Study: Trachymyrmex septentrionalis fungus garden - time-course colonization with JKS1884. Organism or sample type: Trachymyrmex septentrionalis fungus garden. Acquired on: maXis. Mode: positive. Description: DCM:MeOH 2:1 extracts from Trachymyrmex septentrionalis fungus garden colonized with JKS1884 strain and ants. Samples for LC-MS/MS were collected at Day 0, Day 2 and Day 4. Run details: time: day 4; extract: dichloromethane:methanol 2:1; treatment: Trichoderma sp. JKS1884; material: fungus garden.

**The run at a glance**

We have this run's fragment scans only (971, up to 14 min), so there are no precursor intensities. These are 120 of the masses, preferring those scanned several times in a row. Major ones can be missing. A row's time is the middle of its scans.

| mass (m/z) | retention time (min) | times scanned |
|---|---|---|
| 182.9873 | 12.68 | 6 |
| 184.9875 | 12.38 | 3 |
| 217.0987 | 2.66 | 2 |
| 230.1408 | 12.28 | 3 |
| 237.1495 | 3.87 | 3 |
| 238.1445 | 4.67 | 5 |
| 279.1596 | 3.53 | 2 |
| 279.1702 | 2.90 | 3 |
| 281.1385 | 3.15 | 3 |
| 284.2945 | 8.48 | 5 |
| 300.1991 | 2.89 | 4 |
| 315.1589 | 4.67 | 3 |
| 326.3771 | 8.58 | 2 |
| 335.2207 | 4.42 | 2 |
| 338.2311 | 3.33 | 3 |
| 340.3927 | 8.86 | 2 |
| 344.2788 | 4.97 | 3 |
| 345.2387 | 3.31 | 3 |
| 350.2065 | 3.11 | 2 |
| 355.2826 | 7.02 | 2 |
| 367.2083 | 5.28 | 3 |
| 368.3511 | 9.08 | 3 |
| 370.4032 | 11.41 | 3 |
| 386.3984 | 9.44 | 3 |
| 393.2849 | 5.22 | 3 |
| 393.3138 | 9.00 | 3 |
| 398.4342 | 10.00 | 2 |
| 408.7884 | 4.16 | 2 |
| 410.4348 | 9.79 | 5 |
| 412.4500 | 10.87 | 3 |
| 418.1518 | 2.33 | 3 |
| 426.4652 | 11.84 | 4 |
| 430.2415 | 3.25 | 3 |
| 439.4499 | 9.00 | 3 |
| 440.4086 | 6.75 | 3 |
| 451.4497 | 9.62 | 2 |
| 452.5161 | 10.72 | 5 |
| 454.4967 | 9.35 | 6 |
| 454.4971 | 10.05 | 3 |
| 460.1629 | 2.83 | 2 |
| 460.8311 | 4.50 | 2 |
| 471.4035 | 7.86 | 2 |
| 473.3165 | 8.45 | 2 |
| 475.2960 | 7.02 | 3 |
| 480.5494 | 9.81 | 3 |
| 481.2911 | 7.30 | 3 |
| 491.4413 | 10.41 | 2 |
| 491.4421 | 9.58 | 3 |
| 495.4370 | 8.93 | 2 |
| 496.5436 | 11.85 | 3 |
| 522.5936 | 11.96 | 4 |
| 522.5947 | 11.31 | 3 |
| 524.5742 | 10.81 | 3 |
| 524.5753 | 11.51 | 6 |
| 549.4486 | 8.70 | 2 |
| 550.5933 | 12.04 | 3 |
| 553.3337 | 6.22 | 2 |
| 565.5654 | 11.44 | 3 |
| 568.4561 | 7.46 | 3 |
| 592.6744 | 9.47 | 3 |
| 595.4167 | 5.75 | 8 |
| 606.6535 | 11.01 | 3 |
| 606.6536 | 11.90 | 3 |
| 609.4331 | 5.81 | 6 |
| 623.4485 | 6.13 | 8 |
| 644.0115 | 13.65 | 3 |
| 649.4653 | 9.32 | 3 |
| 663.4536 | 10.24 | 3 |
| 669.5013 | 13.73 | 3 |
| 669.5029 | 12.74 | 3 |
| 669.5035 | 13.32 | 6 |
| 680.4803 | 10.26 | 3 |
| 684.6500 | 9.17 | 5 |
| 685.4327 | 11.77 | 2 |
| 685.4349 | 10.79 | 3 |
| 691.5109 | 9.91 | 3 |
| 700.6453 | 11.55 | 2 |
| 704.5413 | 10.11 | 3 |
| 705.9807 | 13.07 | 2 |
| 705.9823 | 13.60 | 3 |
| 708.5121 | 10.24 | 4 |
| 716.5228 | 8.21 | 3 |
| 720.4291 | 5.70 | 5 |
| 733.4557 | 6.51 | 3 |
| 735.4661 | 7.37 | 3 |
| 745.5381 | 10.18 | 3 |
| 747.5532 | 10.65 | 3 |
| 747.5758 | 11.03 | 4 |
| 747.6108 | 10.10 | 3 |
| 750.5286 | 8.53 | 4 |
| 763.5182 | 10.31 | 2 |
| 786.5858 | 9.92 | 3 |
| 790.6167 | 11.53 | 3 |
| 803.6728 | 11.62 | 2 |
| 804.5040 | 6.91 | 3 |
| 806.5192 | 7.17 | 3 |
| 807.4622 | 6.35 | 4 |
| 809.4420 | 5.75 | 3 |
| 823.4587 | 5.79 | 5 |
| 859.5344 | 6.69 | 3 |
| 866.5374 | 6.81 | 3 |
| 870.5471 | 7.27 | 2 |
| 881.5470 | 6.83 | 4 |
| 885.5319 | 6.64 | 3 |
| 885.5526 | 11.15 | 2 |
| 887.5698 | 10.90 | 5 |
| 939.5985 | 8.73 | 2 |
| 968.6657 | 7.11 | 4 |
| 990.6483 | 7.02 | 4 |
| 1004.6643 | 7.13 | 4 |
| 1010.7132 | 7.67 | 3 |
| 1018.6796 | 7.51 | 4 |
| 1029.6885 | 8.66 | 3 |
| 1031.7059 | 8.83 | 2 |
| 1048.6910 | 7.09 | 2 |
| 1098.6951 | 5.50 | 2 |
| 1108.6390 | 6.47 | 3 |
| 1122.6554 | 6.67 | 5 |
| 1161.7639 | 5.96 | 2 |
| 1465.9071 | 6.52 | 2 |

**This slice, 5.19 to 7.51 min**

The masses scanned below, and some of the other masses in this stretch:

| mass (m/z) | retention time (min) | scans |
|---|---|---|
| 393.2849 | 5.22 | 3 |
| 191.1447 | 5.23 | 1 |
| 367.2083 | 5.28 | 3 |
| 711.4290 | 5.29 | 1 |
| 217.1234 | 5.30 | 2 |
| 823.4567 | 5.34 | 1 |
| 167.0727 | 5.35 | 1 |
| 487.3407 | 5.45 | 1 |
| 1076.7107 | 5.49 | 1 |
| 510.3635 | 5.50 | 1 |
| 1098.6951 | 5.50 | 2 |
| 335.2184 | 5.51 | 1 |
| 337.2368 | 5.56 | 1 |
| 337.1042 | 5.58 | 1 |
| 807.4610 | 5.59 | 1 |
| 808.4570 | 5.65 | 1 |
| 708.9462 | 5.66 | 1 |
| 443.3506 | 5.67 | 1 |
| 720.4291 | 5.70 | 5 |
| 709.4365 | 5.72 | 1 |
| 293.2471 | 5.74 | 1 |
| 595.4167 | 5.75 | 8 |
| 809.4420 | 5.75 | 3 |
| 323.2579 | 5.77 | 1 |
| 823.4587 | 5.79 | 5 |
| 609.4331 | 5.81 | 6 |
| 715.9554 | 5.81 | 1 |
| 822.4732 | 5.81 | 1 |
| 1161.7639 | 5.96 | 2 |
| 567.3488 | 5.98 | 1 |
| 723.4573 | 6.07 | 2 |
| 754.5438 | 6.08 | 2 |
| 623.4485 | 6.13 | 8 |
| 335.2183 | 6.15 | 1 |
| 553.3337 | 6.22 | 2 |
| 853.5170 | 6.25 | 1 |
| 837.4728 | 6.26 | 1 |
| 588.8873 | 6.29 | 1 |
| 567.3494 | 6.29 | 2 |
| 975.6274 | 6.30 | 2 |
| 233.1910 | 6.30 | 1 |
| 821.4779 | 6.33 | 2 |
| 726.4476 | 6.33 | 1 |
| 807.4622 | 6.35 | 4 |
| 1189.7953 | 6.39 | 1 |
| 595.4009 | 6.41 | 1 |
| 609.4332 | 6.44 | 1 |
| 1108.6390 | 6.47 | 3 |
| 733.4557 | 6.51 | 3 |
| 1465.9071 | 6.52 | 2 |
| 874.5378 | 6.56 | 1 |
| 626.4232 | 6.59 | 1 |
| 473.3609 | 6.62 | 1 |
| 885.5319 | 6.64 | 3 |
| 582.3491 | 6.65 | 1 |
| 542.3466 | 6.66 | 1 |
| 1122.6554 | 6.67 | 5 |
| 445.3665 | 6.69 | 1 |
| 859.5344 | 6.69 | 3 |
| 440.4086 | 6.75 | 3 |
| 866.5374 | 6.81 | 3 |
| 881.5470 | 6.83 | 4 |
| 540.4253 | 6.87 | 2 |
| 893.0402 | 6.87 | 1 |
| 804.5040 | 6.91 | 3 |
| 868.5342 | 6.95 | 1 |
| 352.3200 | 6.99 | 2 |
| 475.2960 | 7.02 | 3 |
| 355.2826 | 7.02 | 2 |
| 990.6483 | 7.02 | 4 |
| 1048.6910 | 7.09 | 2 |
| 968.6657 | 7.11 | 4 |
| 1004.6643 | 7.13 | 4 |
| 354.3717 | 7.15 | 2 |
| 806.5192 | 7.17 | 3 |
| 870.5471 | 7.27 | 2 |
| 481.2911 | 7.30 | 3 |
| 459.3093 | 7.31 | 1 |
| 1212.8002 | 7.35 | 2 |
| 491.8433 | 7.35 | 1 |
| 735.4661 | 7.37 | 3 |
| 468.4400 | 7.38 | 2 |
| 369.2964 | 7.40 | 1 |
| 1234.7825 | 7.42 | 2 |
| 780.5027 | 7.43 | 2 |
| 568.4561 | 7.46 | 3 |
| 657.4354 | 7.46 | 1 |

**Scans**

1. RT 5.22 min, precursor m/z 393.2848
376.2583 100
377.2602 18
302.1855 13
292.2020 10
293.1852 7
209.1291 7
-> Tentative composition C21H37N4O3+. Another ion of the same compound would help confirm this.

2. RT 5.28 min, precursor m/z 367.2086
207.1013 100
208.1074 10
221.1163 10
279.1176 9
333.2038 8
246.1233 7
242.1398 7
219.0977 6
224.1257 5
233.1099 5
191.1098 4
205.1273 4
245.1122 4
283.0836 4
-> Tentatively the lipid FA 18:2;O4 (C18H32O6, [M+Na]+). (p = 0.50).
Assigned peaks: 207.1013: C10H16NaO3+; 221.1163: C11H18NaO3+

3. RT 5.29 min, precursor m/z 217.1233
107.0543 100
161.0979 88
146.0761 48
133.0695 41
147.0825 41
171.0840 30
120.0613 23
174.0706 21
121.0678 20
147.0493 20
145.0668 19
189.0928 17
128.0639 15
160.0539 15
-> Precursor loses C2H4 to 189.0928, C2H6O to 171.0840.

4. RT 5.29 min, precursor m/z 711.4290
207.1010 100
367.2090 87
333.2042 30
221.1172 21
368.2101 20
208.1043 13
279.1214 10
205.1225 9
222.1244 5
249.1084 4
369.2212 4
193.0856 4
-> Comes out with scan 2, and together they fit one molecule, C18H32O6, as [M+Na]+ there and [2M+Na]+ here. That would make the ion C36H64NaO12+.
Assigned peaks: 193.0856: C9H14NaO3+; 205.1225: C13H17O2+; 207.1010: C10H16NaO3+; 279.1214: C13H20NaO5+; 333.2042: C18H30NaO4+

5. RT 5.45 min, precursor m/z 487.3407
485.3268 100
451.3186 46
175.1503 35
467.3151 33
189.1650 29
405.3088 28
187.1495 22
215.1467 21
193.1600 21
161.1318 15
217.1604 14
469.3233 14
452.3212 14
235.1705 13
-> Unknown.

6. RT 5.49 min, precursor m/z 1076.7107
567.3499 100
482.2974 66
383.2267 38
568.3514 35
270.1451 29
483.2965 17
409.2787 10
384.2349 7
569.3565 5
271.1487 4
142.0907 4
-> Tentative composition C53H94N11O12+. (p = 0.54)

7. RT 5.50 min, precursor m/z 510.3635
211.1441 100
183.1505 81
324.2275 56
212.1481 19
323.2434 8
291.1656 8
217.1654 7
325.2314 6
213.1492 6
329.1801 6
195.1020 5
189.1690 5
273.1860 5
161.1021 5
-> Tentative composition C26H48N5O5+. (p = 0.76).
Assigned peaks: 183.1505: C10H19N2O+; 195.1020: C11H15O3+; 273.1860: C18H25O2+; 324.2275: C12H30N5O5+

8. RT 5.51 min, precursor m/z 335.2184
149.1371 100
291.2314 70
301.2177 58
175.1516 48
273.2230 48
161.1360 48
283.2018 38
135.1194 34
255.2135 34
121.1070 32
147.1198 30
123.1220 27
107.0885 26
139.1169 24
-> Tentative composition C18H32NaO4+. This scan alone may not settle the call. Much of the strong signal is not assigned to this ion.

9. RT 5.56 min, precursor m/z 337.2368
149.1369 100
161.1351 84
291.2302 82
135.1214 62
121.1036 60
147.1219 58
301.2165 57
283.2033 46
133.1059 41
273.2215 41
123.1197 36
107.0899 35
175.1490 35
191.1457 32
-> The ion is C20H33O4+. This scan alone may not settle the call. Much of the strong signal is not assigned to this ion.

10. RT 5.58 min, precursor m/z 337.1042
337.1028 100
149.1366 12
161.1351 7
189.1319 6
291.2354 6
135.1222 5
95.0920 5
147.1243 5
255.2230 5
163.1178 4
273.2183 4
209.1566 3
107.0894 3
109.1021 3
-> Small ions: 147.1243 C5H15N4O+, 109.1021 C8H13+.

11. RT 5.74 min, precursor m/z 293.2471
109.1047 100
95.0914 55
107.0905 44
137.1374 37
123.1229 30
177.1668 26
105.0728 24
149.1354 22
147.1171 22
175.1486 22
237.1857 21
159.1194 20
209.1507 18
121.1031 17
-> The ion is C19H33O2+. Much of the strong signal is not assigned to this ion.

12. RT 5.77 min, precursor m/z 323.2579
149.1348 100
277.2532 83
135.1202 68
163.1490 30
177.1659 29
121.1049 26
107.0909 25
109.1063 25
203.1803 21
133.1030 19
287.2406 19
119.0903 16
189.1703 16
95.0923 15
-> Precursor loses 2 H2O to 287.2406, CH2O2 to 277.2532. Small ions: 163.1490 C12H19+.

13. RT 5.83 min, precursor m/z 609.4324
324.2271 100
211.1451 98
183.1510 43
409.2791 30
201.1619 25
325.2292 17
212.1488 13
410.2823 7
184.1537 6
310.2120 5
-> Likely formula C31H56N6O6 ([M+H]+, ion C31H57N6O6+). (p = 0.82).
Possible structures for C31H56N6O6 [M+H]+ (probability): 0.13 CCC(C)C(NC(=O)C1CCCN1)C(=O)NC(CC(C)C)C(=O)NC(C)(C)C(=O)N1CCCC1C(=O)NC(CO)C(C)C; 0.87 other
Assigned peaks: 183.1510: C10H19N2O+; 201.1619: C10H21N2O2+; 211.1451: C11H19N2O2+; 409.2791: C16H37N6O6+

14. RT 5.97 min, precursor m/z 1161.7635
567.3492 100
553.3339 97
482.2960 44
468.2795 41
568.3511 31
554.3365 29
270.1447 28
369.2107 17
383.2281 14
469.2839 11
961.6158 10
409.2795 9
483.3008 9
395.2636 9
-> Tentative composition C57H101N12O13+. Much of the strong signal is not assigned to this ion.

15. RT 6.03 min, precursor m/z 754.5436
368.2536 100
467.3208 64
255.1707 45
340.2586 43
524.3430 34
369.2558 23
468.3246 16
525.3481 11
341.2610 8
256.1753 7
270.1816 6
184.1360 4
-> [M+H]+ of C38H71N7O8; a weak lead is Hypocrin NPDG C, CCCCCCCC(=O)NC(C)(C)C(=O)NCC(=O)NC(CC(C)C)C(=O)NC(C)(C)C(=O)NCC(=O)NC(C(=O)NC(CO)CC(C)C)C(C)CC or something close to it. (p = 0.52). Class: Polypeptides.
Assigned peaks: 255.1707: C13H23N2O3+; 270.1816: C13H24N3O3+; 340.2586: C13H34N5O5+; 368.2536: C14H34N5O6+; 467.3208: C19H43N6O7+; 524.3430: C21H46N7O8+

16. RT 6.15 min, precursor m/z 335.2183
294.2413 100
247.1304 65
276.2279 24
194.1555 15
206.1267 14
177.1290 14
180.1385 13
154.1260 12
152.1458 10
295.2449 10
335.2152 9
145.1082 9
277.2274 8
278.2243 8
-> The ion is C18H32NaO4+. Much of the strong signal is not assigned to this ion.

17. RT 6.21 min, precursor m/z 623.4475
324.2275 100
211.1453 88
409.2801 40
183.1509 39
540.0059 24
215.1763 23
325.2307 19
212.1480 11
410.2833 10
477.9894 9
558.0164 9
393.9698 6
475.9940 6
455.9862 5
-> [M+H]+ of C32H58N6O6; a weak lead is CCC(C)C(NC(=O)C1CCCN1)C(=O)NC(CC(C)C)C(=O)NC(C)(C)C(=O)N1CCCC1C(=O)NC(CO)CC(C)C or something close to it. (p = 0.50).
Possible structures for C32H58N6O6 [M+H]+ (probability): 0.20 CCC(C)C(NC(=O)C1CCCN1)C(=O)NC(CC(C)C)C(=O)NC(C)(C)C(=O)N1CCCC1C(=O)NC(CO)CC(C)C; 0.80 other
Assigned peaks: 183.1509: C10H19N2O+; 211.1453: C11H19N2O2+; 215.1763: C11H23N2O2+; 409.2801: C16H37N6O6+

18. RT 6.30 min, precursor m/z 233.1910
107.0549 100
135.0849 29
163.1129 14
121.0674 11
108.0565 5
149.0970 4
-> Tentative composition C16H25O+. This spectrum alone may not be enough to confirm it. Much of the strong signal is not assigned to this ion.

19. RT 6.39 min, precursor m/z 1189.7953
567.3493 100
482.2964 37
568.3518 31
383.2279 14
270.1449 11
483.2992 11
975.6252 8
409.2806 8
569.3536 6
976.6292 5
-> Tentative composition C59H105N12O13+. Much of the strong signal is not assigned to this ion.

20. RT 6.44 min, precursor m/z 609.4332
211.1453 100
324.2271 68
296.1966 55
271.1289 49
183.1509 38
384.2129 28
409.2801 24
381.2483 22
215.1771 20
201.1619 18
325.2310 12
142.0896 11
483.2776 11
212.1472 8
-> Tentative composition C31H57N6O6+. (p = 0.58).
Possible structures for C31H56N6O6 [M+H]+ (probability): 0.20 CCC(C)C(NC(=O)C1CCCN1)C(=O)NC(CC(C)C)C(=O)NC(C)(C)C(=O)N1CCCC1C(=O)NC(CO)C(C)C; 0.80 other
Assigned peaks: 183.1509: C10H19N2O+; 201.1619: C10H21N2O2+; 211.1453: C11H19N2O2+; 215.1771: C11H23N2O2+; 324.2271: C12H30N5O5+; 381.2483: C14H33N6O6+; 409.2801: C16H37N6O6+

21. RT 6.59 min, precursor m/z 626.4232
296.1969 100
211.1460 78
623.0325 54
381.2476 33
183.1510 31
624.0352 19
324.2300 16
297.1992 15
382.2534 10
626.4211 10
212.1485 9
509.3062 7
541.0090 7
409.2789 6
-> Tentative composition C30H56N7O7+. (p = 0.56).
Possible structures for C30H55N7O7 [M+H]+ (probability): 0.10 CC(C)CC(CO)NC(=O)C(CCC(N)=O)NC(=O)C(C)(C)NC(=O)C(C)(C)NC(=O)C(CC(C)C)NC(=O)C1CCCN1 (in silico); 0.90 other
Assigned peaks: 183.1510: C10H19N2O+; 211.1460: C11H19N2O2+; 324.2300: C17H30N3O3+; 381.2476: C14H33N6O6+; 409.2789: C16H37N6O6+; 626.4211: C30H56N7O7+ (precursor)

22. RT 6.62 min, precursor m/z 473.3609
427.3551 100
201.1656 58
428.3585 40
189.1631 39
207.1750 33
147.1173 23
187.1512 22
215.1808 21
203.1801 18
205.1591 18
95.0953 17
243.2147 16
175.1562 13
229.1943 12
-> Small ions: 147.1173 C11H15+.

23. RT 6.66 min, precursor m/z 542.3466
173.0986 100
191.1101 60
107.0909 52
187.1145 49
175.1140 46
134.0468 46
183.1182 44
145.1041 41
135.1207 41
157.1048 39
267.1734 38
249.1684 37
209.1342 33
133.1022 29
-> Small ions: 133.1022 C10H13+.

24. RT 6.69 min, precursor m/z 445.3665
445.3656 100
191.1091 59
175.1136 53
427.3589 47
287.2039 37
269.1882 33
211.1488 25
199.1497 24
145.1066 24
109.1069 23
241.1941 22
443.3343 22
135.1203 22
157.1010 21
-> Precursor loses H2O to 427.3589.

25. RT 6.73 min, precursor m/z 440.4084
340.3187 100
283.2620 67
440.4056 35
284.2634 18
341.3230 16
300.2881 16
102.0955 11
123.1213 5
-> The ion is C27H54NO3+. This scan alone may not settle the call.

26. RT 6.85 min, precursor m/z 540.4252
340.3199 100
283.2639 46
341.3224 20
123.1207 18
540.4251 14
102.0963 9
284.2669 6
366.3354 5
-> Tentative composition C31H58NO6+. This scan alone may not settle the call.

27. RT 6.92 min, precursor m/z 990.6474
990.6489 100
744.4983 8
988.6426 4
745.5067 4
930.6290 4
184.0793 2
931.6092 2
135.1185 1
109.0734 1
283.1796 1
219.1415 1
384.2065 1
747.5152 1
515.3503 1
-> Precursor loses C2H4O2 to 930.6290. Small ions: 135.1185 C10H15+.

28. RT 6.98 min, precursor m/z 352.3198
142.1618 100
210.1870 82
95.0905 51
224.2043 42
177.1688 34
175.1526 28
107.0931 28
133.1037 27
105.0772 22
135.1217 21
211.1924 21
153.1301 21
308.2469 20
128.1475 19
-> Tentative composition C22H42NO2+. This spectrum alone may not be enough to confirm it. Much of the strong signal is not assigned to this ion.

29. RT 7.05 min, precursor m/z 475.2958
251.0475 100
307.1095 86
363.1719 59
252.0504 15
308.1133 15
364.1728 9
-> Likely formula C28H43O4P ([M+H]+, ion C28H44O4P+). (p = 0.89). Class: Organic phosphoric acids and derivatives.
Assigned peaks: 251.0475: C12H12O4P+; 307.1095: C16H20O4P+; 363.1719: C20H28O4P+

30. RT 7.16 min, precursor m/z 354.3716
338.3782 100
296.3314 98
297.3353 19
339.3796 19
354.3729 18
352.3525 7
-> Tentative composition C23H48NO+.

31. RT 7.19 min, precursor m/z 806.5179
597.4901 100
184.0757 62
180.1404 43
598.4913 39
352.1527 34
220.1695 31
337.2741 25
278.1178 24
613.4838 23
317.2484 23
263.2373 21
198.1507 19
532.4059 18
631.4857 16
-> Unknown.

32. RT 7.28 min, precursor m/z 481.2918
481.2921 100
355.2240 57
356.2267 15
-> Likely formula C28H42O5 ([M+Na]+, ion C28H42NaO5+). (p = 0.77). Class: Prenol lipids. This scan alone may not settle the call.
Possible structures for C28H42O5 [M+Na]+ (probability): 0.29 Chaxine B, CC(C)C(C)C=CC(C)C1CCC2C(=CC(=O)OC3(C)CCC(O)CC3=O)C(=O)CCC21C; 0.04 CC(C)C(C)C=CC(C)C1CCC2C(=CC(=O)OC3CCC(C)(O)C(=O)C3)C(=O)CCC21C; 0.67 other
Assigned peaks: 355.2240: C21H32NaO3+; 481.2921: C28H42NaO5+ (precursor)

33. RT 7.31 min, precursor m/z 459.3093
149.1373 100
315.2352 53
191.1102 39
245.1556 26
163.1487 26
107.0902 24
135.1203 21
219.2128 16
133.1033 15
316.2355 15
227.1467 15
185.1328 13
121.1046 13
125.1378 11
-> Appears at about the same time as scan 32, and together they fit one molecule, C28H42O5, as [M+Na]+ there and [M+H]+ here. So this ion is probably C28H43O5+.

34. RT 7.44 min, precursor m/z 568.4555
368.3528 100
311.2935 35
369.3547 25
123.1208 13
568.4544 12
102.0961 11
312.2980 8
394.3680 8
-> Likely formula C33H61NO6 ([M+H]+, ion C33H62NO6+). This scan alone may not settle the call. (p = 0.82).
Possible structures for C33H61NO6 [M+H]+ (probability): 0.18 CCCCCCCCCCCCCCCCCC(=O)OCCN1C(C)(C)CC(OC(=O)CCC(=O)O)CC1(C)C (in silico); 0.82 other
Assigned peaks: 368.3528: C23H46NO2+; 394.3680: C25H48NO2+; 568.4544: C33H62NO6+ (precursor)

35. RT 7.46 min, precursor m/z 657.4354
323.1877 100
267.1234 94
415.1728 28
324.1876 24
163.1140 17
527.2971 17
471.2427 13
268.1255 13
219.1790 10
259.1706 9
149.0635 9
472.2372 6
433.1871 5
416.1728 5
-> Tentatively CC(C)(C)c1cc(CCC(=O)OCC(CO)(CO)COC(=O)CCc2cc(C(C)(C)C)c(O)c(C(C)(C)C)c2)cc(C(C)(C)C)c1O (C39H60O8, [M+H]+). (p = 0.63). Class: Benzene and substituted derivatives.
Possible structures for C39H60O8 [M+H]+ (probability): 0.63 CC(C)(C)c1cc(CCC(=O)OCC(CO)(CO)COC(=O)CCc2cc(C(C)(C)C)c(O)c(C(C)(C)C)c2)cc(C(C)(C)C)c1O; 0.07 CC(C)(C)c1cc(CCC(=O)OCC(C)(COC(=O)CCc2cc(C(C)(C)C)c(O)c(C(C)(C)C)c2)C(O)O)cc(C(C)(C)C)c1O; 0.30 other
Assigned peaks: 259.1706: C17H23O2+; 267.1234: C14H19O5+; 323.1877: C18H27O5+; 324.1876: C25H24+•; 433.1871: C23H29O8+; 471.2427: C27H35O7+

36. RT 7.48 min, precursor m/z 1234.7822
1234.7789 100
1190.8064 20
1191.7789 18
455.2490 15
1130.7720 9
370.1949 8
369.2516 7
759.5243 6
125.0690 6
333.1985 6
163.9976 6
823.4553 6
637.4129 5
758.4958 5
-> Precursor loses CO2 to 1190.8064.

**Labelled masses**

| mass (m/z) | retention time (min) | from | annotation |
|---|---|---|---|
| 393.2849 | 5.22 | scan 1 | tentatively C21H37N4O3+ |
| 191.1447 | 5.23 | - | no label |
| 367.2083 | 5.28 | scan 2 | tentatively FA 18:2;O4, C18H32O6 [M+Na]+ |
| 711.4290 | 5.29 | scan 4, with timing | probably [2M+Na]+ of the molecule that gives 367.2083 (tentatively FA 18:2;O4) |
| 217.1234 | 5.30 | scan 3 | no label |
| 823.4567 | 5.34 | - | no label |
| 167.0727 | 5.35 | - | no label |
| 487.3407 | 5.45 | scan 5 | no label |
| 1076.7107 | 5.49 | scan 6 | tentatively C53H94N11O12+ |
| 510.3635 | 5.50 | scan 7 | tentatively C26H48N5O5+ |
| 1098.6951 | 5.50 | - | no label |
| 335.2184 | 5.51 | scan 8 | tentatively C18H32NaO4+ (the spectrum may be mixed) |
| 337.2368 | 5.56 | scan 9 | probably C20H33O4+ (the spectrum may be mixed) |
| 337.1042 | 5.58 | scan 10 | no label |
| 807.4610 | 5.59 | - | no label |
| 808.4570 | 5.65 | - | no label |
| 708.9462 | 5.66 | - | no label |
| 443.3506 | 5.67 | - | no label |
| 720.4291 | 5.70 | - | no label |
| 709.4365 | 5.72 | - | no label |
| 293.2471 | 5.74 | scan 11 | probably C19H33O2+ (the spectrum may be mixed) |
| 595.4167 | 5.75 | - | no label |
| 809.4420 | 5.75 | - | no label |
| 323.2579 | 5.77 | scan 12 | no label |
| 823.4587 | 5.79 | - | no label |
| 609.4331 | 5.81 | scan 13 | probably C31H56N6O6 [M+H]+ |
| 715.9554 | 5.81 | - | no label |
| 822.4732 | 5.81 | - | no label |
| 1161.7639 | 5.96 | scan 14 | tentatively C57H101N12O13+ (the spectrum may be mixed) |
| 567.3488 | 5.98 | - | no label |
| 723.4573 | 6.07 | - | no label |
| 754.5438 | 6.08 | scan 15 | tentatively Hypocrin NPDG C or an isomer, C38H71N7O8 [M+H]+ |
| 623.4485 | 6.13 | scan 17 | tentatively CCC(C)C(NC(=O)C1CCCN1)C(=O)NC(CC(C)C)C(=O)NC(C)(C)C(=O)N1CCCC1C(=O)NC(CO)CC(C)C or an isomer, C32H58N6O6 [M+H]+ |
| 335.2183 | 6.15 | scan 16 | probably C18H32NaO4+ (the spectrum may be mixed) |
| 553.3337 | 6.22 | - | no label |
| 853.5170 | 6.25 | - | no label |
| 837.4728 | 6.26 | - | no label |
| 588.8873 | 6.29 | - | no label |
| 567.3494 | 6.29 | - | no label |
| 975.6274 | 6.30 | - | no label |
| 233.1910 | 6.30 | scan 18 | tentatively C16H25O+ (the spectrum may be mixed) |
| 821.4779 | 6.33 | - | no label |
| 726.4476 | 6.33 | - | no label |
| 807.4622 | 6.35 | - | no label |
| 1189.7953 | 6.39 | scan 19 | tentatively C59H105N12O13+ (the spectrum may be mixed) |
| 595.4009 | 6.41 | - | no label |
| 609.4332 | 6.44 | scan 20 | tentatively C31H57N6O6+ |
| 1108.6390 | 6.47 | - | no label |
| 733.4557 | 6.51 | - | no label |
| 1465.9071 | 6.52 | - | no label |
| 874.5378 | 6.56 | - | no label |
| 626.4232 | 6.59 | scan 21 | tentatively C30H56N7O7+ |
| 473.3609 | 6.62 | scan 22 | no label |
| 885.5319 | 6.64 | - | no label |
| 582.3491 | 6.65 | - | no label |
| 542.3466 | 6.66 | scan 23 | no label |
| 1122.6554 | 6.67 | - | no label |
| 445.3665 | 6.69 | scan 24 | no label |
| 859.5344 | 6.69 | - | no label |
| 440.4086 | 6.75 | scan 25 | probably C27H54NO3+ |
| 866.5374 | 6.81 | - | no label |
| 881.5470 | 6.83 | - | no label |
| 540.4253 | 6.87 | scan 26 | tentatively C31H58NO6+ |
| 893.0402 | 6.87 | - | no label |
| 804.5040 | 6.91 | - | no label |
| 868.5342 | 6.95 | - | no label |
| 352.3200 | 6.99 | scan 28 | tentatively C22H42NO2+ (the spectrum may be mixed) |
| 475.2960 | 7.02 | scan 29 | probably C28H43O4P [M+H]+ |
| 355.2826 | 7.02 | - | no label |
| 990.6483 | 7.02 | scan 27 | no label |
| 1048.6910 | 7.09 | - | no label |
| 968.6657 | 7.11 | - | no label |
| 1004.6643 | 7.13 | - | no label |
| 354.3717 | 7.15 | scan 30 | tentatively C23H48NO+ |
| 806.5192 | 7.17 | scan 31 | no label |
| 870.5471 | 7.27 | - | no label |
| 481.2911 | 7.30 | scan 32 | probably C28H42O5 [M+Na]+ |
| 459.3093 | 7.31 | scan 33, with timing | probably [M+H]+ of the molecule that gives 481.2911 (C28H42O5) |
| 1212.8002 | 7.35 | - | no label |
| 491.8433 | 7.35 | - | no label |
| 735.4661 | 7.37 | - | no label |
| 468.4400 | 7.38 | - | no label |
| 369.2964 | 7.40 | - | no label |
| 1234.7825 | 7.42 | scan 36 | no label |
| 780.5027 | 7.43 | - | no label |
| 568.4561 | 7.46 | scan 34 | probably C33H61NO6 [M+H]+ |
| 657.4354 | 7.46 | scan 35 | tentatively CC(C)(C)c1cc(CCC(=O)OCC(CO)(CO)COC(=O)CCc2cc(C(C)(C)C)c(O)c(C(C)(C)C)c2)cc(C(C)(C)C)c1O, C39H60O8 [M+H]+, usually a lab contaminant |

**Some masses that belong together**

- At 5.28 min, 2 masses probably come from one molecule, tentatively FA 18:2;O4 (C18H32O6): 367.2083 [M+Na]+ and 711.4290 [2M+Na]+.
- At 7.30 min, 2 masses probably come from one molecule, C28H42O5: 481.2911 [M+Na]+ and 459.3093 [M+H]+.